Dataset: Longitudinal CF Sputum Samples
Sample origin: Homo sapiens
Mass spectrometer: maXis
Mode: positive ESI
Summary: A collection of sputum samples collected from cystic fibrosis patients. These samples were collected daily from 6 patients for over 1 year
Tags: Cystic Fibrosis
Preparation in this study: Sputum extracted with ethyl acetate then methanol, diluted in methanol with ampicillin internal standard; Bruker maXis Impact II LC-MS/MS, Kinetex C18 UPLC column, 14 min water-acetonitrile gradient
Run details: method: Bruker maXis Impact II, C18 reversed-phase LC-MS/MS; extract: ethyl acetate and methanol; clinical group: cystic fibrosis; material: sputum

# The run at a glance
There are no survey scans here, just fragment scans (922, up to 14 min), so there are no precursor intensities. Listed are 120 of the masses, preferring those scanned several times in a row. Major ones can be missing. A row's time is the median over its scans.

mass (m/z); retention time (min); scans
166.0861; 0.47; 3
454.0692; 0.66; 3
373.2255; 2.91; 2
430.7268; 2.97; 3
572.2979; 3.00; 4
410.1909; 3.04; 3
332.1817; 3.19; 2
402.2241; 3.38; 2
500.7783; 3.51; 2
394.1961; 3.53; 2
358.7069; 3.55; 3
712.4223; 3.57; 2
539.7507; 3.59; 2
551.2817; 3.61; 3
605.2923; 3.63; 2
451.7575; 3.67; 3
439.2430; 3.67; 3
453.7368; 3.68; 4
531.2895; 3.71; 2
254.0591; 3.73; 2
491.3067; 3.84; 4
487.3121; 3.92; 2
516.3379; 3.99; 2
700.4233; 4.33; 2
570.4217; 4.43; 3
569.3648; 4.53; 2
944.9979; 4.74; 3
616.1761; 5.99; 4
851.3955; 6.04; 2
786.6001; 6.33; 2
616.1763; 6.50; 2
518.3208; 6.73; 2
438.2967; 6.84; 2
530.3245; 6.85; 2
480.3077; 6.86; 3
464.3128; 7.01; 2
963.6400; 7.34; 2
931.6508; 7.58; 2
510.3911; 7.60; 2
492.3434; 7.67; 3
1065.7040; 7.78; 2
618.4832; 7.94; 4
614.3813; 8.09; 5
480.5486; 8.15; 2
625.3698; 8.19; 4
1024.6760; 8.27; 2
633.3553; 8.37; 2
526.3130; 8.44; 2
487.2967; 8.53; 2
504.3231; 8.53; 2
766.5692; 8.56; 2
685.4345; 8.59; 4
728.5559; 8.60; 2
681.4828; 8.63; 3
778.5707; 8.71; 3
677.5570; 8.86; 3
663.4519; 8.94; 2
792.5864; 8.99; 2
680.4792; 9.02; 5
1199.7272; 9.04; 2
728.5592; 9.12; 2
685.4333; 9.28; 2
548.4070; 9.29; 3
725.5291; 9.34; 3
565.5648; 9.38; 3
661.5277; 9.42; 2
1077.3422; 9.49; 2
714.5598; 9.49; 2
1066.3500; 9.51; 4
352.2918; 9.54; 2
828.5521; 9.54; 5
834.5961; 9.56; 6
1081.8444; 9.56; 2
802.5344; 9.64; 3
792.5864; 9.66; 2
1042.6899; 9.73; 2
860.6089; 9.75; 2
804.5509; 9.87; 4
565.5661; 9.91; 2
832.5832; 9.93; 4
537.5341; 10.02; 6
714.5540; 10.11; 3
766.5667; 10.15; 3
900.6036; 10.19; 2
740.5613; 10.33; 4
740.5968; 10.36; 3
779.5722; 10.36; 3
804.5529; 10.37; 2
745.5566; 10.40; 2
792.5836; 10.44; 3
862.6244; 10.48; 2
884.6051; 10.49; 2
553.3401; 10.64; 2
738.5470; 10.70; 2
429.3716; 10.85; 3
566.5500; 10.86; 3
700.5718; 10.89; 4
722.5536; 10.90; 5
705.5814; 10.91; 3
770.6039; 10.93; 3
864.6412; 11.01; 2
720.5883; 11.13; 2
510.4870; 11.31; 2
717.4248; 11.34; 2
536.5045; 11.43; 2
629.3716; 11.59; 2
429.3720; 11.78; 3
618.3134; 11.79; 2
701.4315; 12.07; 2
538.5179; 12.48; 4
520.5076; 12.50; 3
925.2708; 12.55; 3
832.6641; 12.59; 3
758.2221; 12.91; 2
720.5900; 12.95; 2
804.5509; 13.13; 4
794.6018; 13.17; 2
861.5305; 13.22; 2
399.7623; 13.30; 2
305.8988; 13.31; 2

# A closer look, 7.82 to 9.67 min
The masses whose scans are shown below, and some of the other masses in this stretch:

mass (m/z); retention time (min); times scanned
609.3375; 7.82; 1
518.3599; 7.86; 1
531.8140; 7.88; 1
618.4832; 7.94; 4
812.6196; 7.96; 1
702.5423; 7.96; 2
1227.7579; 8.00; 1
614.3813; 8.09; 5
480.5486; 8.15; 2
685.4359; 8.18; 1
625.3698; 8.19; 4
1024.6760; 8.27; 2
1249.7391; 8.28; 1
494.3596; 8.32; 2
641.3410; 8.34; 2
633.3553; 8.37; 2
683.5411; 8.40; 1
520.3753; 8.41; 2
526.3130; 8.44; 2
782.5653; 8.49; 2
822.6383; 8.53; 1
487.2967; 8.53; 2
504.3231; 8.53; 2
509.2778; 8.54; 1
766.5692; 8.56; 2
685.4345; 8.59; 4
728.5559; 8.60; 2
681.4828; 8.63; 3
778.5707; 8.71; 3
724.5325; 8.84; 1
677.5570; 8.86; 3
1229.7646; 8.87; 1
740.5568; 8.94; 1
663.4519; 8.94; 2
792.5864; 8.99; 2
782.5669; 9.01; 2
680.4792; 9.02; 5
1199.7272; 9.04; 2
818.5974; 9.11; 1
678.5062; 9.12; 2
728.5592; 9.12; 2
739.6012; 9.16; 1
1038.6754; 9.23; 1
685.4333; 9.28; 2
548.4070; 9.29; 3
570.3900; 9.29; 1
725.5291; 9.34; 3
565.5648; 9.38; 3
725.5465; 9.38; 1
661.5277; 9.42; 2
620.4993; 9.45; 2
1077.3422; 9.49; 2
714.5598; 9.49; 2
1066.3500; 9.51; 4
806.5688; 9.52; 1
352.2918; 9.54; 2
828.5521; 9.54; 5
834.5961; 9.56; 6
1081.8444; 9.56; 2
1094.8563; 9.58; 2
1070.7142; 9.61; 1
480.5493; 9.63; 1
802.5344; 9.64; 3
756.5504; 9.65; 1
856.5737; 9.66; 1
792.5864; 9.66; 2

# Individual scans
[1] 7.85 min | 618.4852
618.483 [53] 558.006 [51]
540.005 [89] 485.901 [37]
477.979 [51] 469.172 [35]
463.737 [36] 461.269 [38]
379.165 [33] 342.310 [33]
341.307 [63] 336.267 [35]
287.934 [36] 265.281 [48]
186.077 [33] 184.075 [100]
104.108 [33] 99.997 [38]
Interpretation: Tentatively the lipid LPC 26:0 or its isomer PC O-26:0 (C34H70NO7P, [M+H-H2O]+). Much of the strong signal is not assigned to this ion.

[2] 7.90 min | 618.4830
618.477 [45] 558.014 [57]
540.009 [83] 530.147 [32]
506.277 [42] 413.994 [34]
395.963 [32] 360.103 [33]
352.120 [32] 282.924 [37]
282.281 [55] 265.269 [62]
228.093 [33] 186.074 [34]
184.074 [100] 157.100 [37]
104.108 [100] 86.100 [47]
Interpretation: Tentative composition C34H69NO6P+. Much of the strong signal is not assigned to this ion.

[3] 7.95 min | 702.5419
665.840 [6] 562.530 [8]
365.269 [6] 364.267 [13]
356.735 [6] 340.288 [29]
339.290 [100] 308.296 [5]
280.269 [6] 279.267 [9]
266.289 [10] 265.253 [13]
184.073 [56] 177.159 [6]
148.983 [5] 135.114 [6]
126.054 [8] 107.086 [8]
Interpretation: Composition C39H77NO7P+; not identified further. Class: Glycerophospholipids.
Annotated peaks:
107.086 = C8H11+
126.054 = C6H8NO2+
265.253 = C18H33O+
279.267 = C19H35O+
308.296 = C20H38NO+
339.290 = C21H39O3+
562.530 = C33H73NO3P+

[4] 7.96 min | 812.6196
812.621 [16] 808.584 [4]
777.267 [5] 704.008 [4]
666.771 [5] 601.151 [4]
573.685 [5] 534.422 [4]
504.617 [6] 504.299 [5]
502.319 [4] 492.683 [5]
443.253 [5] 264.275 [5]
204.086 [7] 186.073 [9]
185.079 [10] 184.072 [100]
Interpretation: PC 38:3, C46H86NO8P, [M+H]+; phosphatidylcholine by its class-specific fragments.
Annotated peaks:
185.079 = C9H13O4+
204.086 = C8H14NO5+
812.621 = C46H87NO8P+ precursor

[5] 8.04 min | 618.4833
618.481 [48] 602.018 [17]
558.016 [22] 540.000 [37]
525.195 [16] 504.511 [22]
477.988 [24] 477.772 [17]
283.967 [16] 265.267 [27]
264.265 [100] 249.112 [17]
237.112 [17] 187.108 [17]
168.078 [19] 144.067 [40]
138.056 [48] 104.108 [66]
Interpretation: By mass alone: 104.108 C5H14NO+. Possible markers: 104.108 (choline).

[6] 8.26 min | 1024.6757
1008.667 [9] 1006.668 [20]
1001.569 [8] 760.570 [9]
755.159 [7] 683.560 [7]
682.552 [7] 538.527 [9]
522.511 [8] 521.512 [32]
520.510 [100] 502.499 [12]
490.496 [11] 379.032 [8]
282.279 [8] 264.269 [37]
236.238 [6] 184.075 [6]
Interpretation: C52H98NO18+; most likely C52H97NO18 as [M+H]+. No structure assigned. Much of the strong signal is not assigned to this ion.

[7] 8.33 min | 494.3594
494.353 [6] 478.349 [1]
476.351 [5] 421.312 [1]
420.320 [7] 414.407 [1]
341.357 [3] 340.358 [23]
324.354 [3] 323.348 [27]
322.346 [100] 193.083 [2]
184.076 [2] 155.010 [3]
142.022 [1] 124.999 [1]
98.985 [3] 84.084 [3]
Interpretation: Lipid LPE O-20:1 (C25H52NO6P, [M+H]+), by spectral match.
Annotated peaks:
155.010 = C3H8O5P+
322.346 = C22H44N+
340.358 = C22H46NO+
420.320 = C22H47NO4P+
476.351 = C25H51NO5P+

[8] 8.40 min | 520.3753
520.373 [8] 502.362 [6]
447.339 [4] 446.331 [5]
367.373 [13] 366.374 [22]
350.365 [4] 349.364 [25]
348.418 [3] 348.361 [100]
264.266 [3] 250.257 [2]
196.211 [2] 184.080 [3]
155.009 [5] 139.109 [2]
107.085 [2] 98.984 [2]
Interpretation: Likely the lipid LPE O-22:2 (C27H54NO6P, [M+H]+).
Annotated peaks:
155.009 = C3H8O5P+
348.361 = C24H46N+
366.374 = C24H48NO+
502.362 = C27H53NO5P+
520.373 = C27H55NO6P+ precursor

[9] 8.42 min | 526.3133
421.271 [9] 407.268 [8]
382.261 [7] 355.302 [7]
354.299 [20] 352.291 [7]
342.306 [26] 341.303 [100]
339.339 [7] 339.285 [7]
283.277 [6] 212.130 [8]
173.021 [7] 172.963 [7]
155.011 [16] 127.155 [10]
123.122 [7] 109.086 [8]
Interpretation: Likely the lipid LPS 18:0 (C24H48NO9P, [M+H]+).
Annotated peaks:
155.011 = C3H8O5P+
173.021 = C3H10O6P+
341.303 = C21H41O3+
354.299 = C21H40NO3+
382.261 = C21H36NO5+
421.271 = C21H42O6P+

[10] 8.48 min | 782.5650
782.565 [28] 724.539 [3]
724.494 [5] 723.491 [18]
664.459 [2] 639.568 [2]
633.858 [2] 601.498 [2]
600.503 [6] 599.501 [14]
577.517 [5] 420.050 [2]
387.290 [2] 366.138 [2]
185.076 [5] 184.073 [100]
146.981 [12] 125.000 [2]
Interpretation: Composition C42H82NNaO8P+; not identified further. Class: Glycerophospholipids.
Annotated peaks:
146.981 = C2H5NaO4P+
723.491 = C39H73NaO8P+
782.565 = C42H82NNaO8P+ precursor

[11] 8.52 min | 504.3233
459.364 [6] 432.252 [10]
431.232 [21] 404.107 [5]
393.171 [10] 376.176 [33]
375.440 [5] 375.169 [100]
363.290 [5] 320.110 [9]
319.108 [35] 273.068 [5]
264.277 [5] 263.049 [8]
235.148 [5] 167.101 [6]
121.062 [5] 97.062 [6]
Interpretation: Tentative composition C29H47NO4P+. Another ion of the same compound would help confirm this.
Annotated peaks:
235.148 = C18H19+
319.108 = C17H20O4P+
375.169 = C21H28O4P+
431.232 = C25H36O4P+

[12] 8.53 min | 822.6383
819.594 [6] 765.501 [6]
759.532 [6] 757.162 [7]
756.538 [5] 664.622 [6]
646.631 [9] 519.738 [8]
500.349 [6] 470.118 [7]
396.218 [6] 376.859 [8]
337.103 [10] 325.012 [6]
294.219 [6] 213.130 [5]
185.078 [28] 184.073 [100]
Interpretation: [M+H]+ of PC O-40:5, C48H88NO7P (rule-based lipid annotation).
Annotated peaks:
396.218 = C24H30NO4+
500.349 = C27H51NO5P+
646.631 = C46H80N+
664.622 = C42H82NO4+

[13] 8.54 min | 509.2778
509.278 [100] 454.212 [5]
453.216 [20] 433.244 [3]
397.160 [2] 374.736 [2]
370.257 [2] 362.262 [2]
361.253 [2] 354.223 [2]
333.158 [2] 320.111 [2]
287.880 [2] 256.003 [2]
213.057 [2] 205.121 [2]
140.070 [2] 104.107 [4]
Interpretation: [M+Na]+ of C29H43O4P; best candidate, uncertain: CC(C)(C)c1cc2c(c(C(C)(C)C)c1)OP(=O)(O)Oc1c(cc(C(C)(C)C)cc1C(C)(C)C)C2. Another ion of the same compound would help confirm this.
Annotated peaks:
433.244 = C23H39NaO4P+
453.216 = C25H35NaO4P+
509.278 = C29H43NaO4P+ precursor

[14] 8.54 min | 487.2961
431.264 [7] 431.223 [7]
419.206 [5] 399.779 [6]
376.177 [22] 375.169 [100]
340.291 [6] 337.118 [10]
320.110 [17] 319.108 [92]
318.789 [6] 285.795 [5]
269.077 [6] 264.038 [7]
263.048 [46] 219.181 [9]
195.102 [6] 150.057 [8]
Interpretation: Elutes with scan 13, and the two masses fit one molecule, C29H43O4P, as [M+Na]+ there and [M+H]+ here. The ion is then C29H44O4P+.
Annotated peaks:
319.108 = C17H20O4P+
375.169 = C21H28O4P+
Structure candidates for C29H43O4P [M+H]+, most likely first:
0.48 CC(C)(C)c1cc2c(c(C(C)(C)C)c1)OP(=O)(O)Oc1c(cc(C(C)(C)C)cc1C(C)(C)C)C2
0.52 other

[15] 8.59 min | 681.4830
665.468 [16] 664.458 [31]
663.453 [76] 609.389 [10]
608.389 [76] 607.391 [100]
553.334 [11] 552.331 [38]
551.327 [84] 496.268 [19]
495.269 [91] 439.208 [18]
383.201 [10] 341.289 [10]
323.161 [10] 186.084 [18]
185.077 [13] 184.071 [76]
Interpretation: Tentative composition C42H67NO4P+. What was isolated is the M+1 isotope of that ion.

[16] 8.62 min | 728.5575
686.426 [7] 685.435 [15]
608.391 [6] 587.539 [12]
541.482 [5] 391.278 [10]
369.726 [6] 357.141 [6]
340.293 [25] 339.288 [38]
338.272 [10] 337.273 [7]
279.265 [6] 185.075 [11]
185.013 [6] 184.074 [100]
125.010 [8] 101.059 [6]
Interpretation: Tentative composition C41H79NO7P+. Class: Glycerophospholipids.
Annotated peaks:
101.059 = C5H9O2+
337.273 = C21H37O3+
339.288 = C21H39O3+
587.539 = C39H71O3+

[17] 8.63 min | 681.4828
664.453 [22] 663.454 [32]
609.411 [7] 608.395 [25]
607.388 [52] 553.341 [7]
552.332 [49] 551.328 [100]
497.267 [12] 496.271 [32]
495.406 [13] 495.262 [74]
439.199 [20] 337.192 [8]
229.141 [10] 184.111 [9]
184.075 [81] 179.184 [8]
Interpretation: Tentative composition C42H67NO4P+. What was isolated is the M+1 isotope of that ion.

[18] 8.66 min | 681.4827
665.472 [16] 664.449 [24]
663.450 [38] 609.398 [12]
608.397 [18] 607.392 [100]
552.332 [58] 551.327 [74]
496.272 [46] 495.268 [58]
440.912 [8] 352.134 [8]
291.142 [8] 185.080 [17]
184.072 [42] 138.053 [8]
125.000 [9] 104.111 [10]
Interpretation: Tentative composition C42H67NO4P+. What was isolated is the M+1 isotope of that ion.

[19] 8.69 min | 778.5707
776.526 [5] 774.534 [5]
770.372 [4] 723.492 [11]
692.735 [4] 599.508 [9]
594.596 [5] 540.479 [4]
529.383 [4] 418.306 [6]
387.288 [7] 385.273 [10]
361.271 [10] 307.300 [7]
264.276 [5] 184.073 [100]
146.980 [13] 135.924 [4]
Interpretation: Tentative composition C45H81NO7P+.
Annotated peaks:
307.300 = C21H39O+
361.271 = C23H37O3+
387.288 = C25H39O3+
540.479 = C36H62NO2+
594.596 = C42H76N+

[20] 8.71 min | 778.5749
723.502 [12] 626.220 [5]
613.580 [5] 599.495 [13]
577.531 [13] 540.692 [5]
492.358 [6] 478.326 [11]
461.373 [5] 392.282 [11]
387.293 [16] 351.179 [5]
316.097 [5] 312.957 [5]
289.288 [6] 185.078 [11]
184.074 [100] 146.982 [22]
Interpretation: Tentative composition C45H81NO7P+. Class: Glycerophospholipids.
Annotated peaks:
289.288 = C21H37+
461.373 = C26H54O4P+
478.326 = C24H49NO6P+
492.358 = C29H51NO3P+

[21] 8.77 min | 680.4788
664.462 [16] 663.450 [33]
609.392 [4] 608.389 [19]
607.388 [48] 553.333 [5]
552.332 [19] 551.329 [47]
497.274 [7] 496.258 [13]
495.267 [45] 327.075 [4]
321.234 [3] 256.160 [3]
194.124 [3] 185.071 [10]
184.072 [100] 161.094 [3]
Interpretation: Composition C42H67NO4P+; not identified further.
Annotated peaks:
327.075 = C18H16O4P+
495.267 = C30H40O4P+
496.258 = C29H39NO4P+
551.329 = C34H48O4P+
607.388 = C38H56O4P+
663.450 = C42H64O4P+

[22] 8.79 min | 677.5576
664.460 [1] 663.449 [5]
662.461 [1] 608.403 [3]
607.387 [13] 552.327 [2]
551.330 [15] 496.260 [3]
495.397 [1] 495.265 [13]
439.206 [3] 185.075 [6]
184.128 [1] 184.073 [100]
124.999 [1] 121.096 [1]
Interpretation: [M+H]+ of SM 32:0;O2, C37H77N2O6P (rule-based lipid annotation).

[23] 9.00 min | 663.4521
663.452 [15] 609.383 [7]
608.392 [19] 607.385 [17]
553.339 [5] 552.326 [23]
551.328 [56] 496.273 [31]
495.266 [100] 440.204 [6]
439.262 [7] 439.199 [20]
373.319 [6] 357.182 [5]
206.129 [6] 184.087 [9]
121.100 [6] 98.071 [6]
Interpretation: Tentative: Tris(2,4-di-tert-butylphenyl)phosphate (C42H63O4P, [M+H]+), CC(C)(C)c1cc(C(C)(C)C)ccc1OP(=O)(Oc1ccc(C(C)(C)C)cc1C(C)(C)C)Oc1ccc(C(C)(C)C)cc1C(C)(C)C, or a close isomer. Class: Organic acids and derivatives > Organic phosphoric acids and derivatives.
Annotated peaks:
439.199 = C26H32O4P+
495.266 = C30H40O4P+
551.328 = C34H48O4P+
553.339 = C34H50O4P+
663.452 = C42H64O4P+ precursor

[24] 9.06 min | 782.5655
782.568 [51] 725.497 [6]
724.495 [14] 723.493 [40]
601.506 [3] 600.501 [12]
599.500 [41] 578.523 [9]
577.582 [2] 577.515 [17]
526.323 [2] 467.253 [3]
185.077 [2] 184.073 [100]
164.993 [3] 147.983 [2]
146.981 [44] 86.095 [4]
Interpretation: Composition C42H82NNaO8P+; not identified further. Class: Glycerophospholipids.
Annotated peaks:
146.981 = C2H5NaO4P+
723.493 = C39H73NaO8P+
782.568 = C42H82NNaO8P+ precursor

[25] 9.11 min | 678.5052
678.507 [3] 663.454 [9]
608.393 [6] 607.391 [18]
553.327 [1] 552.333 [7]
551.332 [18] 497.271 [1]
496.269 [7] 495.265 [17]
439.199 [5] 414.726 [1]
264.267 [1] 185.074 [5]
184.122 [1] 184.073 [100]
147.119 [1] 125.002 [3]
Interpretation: Level 3: PC 28:0 | C36H72NO8P | [M+H]+.

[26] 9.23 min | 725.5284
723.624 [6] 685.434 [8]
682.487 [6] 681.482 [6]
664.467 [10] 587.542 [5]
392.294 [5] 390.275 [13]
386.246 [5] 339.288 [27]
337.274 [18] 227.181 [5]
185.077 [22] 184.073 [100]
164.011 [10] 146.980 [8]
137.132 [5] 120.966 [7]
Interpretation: Tentative composition C41H75NO7P+. What was isolated is the M+1 isotope of that ion.

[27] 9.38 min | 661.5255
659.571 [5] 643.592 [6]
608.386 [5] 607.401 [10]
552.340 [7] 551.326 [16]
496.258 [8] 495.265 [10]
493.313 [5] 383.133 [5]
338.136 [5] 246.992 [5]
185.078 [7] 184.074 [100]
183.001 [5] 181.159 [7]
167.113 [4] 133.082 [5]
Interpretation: SM 31:1;O2, C36H73N2O6P, [M+H]+; sphingomyelin by its class-specific fragments.
Annotated peaks:
181.159 = C12H21O+

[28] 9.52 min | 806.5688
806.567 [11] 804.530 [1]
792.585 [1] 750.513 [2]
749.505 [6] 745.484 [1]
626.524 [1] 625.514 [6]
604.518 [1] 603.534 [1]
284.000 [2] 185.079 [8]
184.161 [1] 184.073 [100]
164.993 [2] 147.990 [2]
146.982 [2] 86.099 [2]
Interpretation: Fragments are those of a phosphatidylcholine. Mass fits PC 38:6, C46H80NO8P, as [M+H]+. Only the total of carbons and double bonds is known.
Annotated peaks:
749.505 = C43H74O8P+
806.567 = C46H81NO8P+ precursor

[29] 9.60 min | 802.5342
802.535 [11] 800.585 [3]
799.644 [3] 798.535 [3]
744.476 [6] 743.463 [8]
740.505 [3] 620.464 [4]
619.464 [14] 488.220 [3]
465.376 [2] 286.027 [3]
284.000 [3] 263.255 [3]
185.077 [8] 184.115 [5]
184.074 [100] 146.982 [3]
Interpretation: C46H77NO8P+; most likely C46H76NO8P as [M+H]+. No structure assigned. Class: Glycerophospholipids.
Annotated peaks:
743.463 = C43H68O8P+
802.535 = C46H77NO8P+ precursor

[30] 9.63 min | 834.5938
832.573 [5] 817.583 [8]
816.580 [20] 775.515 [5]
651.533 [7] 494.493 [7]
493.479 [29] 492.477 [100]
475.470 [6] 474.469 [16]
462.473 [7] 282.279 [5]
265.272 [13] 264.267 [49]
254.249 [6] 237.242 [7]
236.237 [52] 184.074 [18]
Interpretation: C44H84NO13+; most likely C44H83NO13 as [M+H]+. No structure assigned. Class: Sphingolipids.
Annotated peaks:
236.237 = C16H30N+
254.249 = C16H32NO+
264.267 = C18H34N+
282.279 = C18H36NO+
474.469 = C32H60NO+
492.477 = C32H62NO2+
494.493 = C32H64NO2+
775.515 = C41H75O13+
816.580 = C44H82NO12+

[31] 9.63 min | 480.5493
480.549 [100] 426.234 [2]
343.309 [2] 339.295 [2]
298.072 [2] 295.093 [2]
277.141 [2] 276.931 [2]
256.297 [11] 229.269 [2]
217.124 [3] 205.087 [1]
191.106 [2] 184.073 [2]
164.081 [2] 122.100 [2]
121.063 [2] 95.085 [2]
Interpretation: Tentative composition C33H70N+.

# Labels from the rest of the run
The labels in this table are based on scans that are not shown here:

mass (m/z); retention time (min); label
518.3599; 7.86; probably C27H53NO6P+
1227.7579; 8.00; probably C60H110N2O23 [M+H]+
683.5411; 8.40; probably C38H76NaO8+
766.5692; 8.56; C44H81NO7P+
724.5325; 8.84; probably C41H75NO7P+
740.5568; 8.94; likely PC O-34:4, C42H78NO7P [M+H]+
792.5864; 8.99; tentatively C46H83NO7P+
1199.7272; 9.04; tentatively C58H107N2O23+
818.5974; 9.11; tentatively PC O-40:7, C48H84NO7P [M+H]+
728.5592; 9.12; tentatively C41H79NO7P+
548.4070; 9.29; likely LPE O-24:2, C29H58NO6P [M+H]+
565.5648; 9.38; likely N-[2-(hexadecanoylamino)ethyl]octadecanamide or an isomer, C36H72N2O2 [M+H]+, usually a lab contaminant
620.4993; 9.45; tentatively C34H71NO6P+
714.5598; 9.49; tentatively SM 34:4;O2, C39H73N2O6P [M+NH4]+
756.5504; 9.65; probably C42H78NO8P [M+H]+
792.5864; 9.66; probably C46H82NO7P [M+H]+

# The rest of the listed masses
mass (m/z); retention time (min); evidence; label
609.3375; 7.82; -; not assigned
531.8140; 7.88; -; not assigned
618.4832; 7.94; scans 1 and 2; tentatively LPC 26:0 or its isomer PC O-26:0, C34H70NO7P [M+H-H2O]+ (the spectrum may be mixed)
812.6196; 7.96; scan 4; PC 38:3, C46H86NO8P [M+H]+
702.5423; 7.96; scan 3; C39H77NO7P+
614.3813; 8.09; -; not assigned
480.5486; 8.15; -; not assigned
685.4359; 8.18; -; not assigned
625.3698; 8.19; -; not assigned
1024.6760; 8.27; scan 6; probably C52H97NO18 [M+H]+ (the spectrum may be mixed)
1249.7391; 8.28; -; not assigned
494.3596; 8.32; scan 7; putatively LPE O-20:1, C25H52NO6P [M+H]+
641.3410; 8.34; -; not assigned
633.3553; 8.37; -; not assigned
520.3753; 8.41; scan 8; likely LPE O-22:2, C27H54NO6P [M+H]+
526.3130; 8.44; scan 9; likely LPS 18:0, C24H48NO9P [M+H]+
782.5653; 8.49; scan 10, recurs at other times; C42H82NNaO8P+ (perhaps background, or a peak's tail)
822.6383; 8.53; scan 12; PC O-40:5, C48H88NO7P [M+H]+
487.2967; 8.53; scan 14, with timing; probably [M+H]+ of the molecule that gives 509.2778 (C29H43O4P), usually a lab contaminant
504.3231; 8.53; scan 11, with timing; probably [M+NH4]+ of the molecule that gives 509.2778 (C29H43O4P), usually a lab contaminant
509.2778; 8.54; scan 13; tentatively CC(C)(C)c1cc2c(c(C(C)(C)C)c1)OP(=O)(O)Oc1c(cc(C(C)(C)C)cc1C(C)(C)C)C2, C29H43O4P [M+Na]+, usually a lab contaminant
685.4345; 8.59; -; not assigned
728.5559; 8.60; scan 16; tentatively C41H79NO7P+
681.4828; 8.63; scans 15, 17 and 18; perhaps an isotope peak of C42H67NO4P+
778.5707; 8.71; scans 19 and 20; tentatively C45H81NO7P+
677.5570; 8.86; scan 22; SM 32:0;O2, C37H77N2O6P [M+H]+
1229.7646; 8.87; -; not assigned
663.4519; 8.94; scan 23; tentatively Tris(2,4-di-tert-butylphenyl)phosphate or an isomer, C42H63O4P [M+H]+, usually a lab contaminant
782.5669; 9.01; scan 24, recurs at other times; C42H82NNaO8P+ (perhaps background, or a peak's tail)
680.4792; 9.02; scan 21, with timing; probably [M+NH4]+ of the molecule that gives 663.4519 (tentatively Tris(2,4-di-tert-butylphenyl)phosphate or an isomer), usually a lab contaminant
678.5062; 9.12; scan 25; PC 28:0, C36H72NO8P [M+H]+
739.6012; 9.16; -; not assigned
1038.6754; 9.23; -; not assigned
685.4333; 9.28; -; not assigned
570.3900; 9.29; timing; probably [M+Na]+ of the molecule that gives 548.4070 (likely LPE O-24:2)
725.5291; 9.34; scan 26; perhaps an isotope peak of C41H75NO7P+
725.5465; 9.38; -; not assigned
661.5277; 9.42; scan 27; SM 31:1;O2, C36H73N2O6P [M+H]+
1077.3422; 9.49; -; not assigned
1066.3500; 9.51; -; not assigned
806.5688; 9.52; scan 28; PC 38:6, C46H80NO8P [M+H]+
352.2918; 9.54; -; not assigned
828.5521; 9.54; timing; probably [M+Na]+ of the molecule that gives 806.5688 (PC 38:6)
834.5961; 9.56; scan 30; probably C44H83NO13 [M+H]+
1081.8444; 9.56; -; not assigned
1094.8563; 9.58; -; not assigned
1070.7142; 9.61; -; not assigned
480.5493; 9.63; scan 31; tentatively C33H70N+
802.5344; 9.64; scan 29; probably C46H76NO8P [M+H]+
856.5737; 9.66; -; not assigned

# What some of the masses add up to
- At 8.54 min, 3 masses probably come from one molecule, tentatively CC(C)(C)c1cc2c(c(C(C)(C)C)c1)OP(=O)(O)Oc1c(cc(C(C)(C)C)cc1C(C)(C)C)C2 (C29H43O4P), usually a lab contaminant: 509.2778 [M+Na]+, 487.2967 [M+H]+ and 504.3231 [M+NH4]+.
- At 8.94 min, 2 masses probably come from one molecule, tentatively Tris(2,4-di-tert-butylphenyl)phosphate or an isomer (C42H63O4P), usually a lab contaminant: 663.4519 [M+H]+ and 680.4792 [M+NH4]+.
- At 9.29 min, 2 masses probably come from one molecule, likely LPE O-24:2 (C29H58NO6P): 548.4070 [M+H]+ and 570.3900 [M+Na]+.
- At 9.52 min, 2 masses probably come from one molecule, PC 38:6 (C46H80NO8P): 806.5688 [M+H]+ and 828.5521 [M+Na]+.